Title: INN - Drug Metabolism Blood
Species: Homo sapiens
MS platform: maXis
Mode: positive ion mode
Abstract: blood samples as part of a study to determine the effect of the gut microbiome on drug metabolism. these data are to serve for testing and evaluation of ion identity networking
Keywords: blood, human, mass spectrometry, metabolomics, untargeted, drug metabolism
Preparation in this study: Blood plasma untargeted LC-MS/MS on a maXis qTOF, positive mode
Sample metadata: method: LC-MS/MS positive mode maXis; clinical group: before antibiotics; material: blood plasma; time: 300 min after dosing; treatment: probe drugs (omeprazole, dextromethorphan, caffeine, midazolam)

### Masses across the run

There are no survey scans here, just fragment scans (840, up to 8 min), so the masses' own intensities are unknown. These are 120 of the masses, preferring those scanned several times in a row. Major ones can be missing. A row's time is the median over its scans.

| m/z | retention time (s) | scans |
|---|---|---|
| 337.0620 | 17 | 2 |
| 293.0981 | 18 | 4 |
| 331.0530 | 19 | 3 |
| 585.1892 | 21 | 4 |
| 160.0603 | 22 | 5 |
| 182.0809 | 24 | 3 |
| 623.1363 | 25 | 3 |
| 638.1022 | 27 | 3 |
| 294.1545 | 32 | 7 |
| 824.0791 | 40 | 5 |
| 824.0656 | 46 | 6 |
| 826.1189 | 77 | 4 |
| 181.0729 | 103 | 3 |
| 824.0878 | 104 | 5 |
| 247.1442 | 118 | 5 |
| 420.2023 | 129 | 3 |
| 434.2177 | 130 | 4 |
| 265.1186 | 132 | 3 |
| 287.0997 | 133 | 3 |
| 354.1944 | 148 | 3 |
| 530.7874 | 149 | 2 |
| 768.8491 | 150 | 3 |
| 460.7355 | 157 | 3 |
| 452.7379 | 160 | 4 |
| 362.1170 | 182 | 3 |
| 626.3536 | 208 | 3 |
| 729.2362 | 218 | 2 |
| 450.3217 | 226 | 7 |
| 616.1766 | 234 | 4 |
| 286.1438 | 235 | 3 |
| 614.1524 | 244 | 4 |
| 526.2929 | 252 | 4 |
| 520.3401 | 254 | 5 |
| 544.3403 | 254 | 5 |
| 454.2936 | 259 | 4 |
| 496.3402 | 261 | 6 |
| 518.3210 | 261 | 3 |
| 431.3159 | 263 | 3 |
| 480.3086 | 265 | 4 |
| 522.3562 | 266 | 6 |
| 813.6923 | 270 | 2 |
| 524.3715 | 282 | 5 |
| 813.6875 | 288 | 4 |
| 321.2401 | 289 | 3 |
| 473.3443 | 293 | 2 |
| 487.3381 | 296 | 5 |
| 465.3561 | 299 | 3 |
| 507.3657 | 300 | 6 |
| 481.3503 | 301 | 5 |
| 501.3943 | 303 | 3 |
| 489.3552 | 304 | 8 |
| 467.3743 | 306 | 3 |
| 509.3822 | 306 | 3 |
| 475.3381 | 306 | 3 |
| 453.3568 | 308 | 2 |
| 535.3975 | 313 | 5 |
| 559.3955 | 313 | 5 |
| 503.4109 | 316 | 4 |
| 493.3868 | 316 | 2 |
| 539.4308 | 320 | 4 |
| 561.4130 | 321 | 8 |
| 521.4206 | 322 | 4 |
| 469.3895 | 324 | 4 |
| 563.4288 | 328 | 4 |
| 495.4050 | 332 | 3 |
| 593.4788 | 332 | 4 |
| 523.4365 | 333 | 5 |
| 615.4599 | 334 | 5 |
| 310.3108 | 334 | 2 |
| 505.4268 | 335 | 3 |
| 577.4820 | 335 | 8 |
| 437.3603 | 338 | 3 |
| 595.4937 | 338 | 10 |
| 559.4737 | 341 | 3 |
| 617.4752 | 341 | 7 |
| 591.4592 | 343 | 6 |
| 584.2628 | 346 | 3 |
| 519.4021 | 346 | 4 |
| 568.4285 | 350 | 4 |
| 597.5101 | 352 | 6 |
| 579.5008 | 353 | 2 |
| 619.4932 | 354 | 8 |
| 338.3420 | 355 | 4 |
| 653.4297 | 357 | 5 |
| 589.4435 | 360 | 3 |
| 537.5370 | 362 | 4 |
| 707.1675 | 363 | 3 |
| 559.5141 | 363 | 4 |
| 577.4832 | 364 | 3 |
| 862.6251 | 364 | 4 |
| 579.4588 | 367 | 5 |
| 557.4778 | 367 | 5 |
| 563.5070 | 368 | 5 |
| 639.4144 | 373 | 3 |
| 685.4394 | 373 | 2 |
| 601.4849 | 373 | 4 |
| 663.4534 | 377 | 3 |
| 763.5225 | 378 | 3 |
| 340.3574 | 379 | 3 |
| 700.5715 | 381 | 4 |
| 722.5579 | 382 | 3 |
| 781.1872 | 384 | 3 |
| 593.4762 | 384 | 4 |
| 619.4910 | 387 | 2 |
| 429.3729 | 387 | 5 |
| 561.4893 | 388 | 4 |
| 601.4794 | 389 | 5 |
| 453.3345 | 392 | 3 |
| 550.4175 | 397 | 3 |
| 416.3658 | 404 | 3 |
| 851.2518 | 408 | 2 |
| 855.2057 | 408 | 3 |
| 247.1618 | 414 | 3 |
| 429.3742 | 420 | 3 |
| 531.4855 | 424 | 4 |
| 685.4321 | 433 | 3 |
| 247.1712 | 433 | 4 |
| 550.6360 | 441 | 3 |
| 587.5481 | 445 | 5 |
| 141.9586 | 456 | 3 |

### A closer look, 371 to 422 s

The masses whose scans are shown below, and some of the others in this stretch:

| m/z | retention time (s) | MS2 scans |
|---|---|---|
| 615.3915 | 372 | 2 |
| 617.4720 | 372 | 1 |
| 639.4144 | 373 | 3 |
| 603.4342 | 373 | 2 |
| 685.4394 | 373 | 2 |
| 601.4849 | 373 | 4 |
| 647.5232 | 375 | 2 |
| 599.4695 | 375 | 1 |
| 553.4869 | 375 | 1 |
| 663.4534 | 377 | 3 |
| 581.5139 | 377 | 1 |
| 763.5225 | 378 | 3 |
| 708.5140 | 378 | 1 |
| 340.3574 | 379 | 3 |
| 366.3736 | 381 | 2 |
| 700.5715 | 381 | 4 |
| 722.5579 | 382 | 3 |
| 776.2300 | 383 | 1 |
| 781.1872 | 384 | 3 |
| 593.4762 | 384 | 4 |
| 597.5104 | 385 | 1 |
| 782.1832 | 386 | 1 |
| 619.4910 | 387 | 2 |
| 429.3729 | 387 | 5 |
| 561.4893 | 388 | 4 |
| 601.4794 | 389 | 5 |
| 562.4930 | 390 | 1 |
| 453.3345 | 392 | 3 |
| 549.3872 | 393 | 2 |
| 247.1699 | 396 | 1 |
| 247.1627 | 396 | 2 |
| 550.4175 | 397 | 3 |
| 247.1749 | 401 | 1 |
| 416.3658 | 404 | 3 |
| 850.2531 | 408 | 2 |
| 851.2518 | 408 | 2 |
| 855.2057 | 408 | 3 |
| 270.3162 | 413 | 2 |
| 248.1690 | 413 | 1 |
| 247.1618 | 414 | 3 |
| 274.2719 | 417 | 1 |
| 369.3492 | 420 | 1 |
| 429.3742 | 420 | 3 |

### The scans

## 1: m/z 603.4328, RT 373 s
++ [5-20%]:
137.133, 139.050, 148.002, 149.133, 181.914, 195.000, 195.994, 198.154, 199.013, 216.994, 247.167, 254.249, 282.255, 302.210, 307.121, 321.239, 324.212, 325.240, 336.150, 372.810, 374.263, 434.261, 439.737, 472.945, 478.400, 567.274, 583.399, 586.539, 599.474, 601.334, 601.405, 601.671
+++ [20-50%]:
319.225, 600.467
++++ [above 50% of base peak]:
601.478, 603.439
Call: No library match. Formula: undetermined. By mass alone: 149.133 C11H17+, 139.050 C6H7N2O2+.

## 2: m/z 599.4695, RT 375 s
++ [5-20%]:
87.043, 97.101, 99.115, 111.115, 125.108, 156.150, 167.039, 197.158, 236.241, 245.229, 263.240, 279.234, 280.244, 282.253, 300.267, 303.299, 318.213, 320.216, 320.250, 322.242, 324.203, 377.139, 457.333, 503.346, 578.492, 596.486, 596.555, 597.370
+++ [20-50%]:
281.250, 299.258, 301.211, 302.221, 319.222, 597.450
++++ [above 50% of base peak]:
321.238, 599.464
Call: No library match. Formula: undetermined. By mass alone: 97.101 C7H13+.

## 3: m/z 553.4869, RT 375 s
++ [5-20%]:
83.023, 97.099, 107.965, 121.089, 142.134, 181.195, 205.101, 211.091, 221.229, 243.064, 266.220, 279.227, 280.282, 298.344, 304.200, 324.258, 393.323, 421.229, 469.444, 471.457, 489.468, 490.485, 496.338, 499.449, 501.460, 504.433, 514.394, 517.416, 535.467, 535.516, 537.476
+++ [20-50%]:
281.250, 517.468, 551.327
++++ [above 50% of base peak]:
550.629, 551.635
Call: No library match. Formula: undetermined. By mass alone: 142.134 C7H16N3+, 83.023 C3H3N2O+.

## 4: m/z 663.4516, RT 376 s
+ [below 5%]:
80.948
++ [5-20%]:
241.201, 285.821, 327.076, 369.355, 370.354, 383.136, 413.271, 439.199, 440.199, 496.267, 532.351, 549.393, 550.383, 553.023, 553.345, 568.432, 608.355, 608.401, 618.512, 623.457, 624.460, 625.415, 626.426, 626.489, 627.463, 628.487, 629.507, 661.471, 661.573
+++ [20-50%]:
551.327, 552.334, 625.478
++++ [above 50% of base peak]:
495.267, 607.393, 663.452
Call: Ion formula C42H64O4P+; adduct and structure open. A better scan would help confirm this.

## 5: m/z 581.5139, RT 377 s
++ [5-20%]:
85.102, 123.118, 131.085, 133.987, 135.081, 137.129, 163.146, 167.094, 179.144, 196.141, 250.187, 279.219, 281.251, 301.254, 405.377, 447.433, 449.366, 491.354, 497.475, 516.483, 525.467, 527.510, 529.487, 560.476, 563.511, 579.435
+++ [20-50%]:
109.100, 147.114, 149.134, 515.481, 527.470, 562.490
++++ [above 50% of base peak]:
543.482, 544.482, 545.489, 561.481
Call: Tentative composition C36H69O5+.

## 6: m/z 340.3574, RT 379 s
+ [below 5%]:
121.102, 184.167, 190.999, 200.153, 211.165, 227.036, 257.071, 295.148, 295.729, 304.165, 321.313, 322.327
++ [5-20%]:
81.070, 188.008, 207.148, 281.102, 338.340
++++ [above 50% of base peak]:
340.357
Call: Tentative composition C22H46NO+.

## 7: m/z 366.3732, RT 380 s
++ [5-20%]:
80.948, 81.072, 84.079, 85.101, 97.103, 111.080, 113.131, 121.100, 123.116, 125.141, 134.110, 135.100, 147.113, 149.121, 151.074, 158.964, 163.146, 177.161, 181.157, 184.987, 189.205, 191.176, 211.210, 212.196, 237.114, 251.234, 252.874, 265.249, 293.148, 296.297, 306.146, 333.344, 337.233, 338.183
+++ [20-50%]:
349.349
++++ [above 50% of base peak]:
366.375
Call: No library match. Formula: undetermined. By mass alone: 123.116 C9H15+, 111.080 C7H11O+, 85.101 C6H13+.

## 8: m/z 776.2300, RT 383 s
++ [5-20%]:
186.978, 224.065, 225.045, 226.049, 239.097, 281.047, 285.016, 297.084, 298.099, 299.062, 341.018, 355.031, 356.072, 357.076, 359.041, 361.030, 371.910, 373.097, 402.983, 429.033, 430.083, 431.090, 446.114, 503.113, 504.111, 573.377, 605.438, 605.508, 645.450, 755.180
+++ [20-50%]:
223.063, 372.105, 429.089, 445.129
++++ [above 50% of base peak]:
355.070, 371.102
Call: Likely siloxane background ion. A better scan would help confirm this. Confidence 0.93.

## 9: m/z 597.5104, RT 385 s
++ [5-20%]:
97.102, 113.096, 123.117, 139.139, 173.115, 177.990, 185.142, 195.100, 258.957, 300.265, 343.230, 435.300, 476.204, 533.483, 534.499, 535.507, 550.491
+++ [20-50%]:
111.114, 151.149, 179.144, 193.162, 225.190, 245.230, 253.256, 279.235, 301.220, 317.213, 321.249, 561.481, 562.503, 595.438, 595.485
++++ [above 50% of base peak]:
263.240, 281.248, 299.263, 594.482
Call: Tentative composition C36H69O6+. A better scan would help confirm this.

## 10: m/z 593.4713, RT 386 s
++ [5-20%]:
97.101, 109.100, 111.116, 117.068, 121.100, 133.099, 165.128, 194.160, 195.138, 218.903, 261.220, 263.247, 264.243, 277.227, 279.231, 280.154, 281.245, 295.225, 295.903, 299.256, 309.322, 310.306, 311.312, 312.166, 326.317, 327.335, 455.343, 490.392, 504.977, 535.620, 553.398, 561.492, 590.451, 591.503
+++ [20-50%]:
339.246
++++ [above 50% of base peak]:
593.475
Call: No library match. Formula: undetermined. By mass alone: 111.116 C8H15+, 97.101 C7H13+.

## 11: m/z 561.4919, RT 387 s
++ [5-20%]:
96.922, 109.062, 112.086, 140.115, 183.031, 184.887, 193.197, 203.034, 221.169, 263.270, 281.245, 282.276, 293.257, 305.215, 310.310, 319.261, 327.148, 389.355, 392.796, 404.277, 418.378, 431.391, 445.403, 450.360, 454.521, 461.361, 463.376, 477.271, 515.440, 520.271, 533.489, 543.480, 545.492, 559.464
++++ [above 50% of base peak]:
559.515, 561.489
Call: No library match. Formula: undetermined. Losses from the precursor: H2O to 543.480. By mass alone: 112.086 C5H10N3+.

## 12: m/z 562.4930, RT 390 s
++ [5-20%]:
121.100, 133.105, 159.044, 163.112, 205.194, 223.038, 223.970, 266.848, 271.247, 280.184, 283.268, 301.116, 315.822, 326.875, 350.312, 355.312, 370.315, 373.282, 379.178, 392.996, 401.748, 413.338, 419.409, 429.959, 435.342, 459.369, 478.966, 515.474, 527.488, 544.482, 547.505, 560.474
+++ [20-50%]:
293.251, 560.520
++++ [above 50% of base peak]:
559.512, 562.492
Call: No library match. Formula: undetermined. Losses from the precursor: H2O to 544.482. By mass alone: 163.112 C11H15O+.

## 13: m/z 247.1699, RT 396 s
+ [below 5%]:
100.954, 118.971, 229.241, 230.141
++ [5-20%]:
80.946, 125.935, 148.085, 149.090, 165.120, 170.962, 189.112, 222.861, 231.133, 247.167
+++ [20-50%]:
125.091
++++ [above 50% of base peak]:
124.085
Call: Tentative composition C16H23O2+. A better scan would help confirm this. Some main peaks are unassigned, so the spectrum may be mixed.

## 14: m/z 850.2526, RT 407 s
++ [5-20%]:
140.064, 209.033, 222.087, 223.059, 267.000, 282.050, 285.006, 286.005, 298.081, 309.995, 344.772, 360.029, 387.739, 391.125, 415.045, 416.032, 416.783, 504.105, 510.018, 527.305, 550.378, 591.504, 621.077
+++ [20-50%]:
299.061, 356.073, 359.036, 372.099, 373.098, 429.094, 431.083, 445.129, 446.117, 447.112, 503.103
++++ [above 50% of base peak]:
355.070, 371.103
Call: Likely siloxane background ion. A better scan would help confirm this. Confidence 0.93.

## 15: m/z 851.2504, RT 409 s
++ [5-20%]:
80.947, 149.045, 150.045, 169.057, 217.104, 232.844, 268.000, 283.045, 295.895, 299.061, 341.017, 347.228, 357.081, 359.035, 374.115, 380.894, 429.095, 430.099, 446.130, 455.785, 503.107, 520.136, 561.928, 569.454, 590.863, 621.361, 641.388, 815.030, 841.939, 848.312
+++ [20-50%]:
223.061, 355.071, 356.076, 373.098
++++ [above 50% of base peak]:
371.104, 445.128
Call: Likely siloxane background ion. A better scan would help confirm this. Confidence 0.93.

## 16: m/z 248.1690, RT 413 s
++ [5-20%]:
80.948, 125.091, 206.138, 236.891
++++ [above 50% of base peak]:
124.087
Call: Tentative composition C12H19N6+. What was isolated is the M+1 isotope of that ion. Confidence 0.88.

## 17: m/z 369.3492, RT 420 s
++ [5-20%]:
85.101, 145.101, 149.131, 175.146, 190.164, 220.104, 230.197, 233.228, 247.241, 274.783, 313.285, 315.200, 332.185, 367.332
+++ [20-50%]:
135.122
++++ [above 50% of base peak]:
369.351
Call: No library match. Formula: undetermined. Losses from the precursor: C4H8 to 313.285. By mass alone: 145.101 C11H13+, 85.101 C6H13+.

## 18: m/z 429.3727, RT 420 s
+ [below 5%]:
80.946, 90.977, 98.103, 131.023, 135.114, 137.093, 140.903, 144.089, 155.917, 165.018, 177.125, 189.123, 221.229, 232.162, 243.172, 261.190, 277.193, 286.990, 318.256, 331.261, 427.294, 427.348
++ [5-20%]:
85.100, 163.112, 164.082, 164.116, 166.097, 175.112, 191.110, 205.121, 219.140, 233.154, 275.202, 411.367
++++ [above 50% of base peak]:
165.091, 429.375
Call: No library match. Candidate ion formulas, none certain: C29H49O2+, score 0.12. By mass alone: 165.091 C10H13O2+, 163.112 C11H15O+.

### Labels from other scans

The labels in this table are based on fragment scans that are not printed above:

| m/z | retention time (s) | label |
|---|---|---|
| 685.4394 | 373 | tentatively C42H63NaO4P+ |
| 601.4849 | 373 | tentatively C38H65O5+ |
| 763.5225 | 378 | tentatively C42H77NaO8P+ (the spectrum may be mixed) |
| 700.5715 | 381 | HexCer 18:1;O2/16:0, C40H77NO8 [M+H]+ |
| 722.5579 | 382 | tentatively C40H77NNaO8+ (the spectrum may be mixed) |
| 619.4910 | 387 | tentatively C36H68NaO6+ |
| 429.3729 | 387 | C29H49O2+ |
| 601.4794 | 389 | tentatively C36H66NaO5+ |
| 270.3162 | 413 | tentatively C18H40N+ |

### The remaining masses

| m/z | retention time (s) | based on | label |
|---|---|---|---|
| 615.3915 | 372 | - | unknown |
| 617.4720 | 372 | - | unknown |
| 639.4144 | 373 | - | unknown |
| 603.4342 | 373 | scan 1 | unknown |
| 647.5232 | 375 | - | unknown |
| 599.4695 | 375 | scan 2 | unknown |
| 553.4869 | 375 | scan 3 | unknown |
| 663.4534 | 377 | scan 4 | probably C42H64O4P+ |
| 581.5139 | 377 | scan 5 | tentatively C36H69O5+ |
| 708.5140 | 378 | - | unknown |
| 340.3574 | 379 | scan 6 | tentatively C22H46NO+ |
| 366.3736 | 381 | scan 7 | unknown |
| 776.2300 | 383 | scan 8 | probably a siloxane background ion |
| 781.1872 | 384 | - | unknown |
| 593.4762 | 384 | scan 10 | unknown |
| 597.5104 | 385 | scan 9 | tentatively C36H69O6+ |
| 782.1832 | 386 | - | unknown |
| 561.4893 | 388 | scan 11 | unknown |
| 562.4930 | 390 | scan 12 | unknown |
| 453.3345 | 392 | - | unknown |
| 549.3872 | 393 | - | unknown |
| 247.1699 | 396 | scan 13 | tentatively C16H23O2+ (the spectrum may be mixed) |
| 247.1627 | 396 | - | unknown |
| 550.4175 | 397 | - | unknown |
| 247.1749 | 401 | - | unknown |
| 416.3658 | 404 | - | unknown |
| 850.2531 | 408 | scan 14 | probably a siloxane background ion |
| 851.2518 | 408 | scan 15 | probably a siloxane background ion |
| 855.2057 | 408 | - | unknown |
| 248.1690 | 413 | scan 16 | perhaps an isotope peak of C12H19N6+ |
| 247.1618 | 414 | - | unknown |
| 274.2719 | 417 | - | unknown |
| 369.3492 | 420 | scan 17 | unknown |
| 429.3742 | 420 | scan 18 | unknown |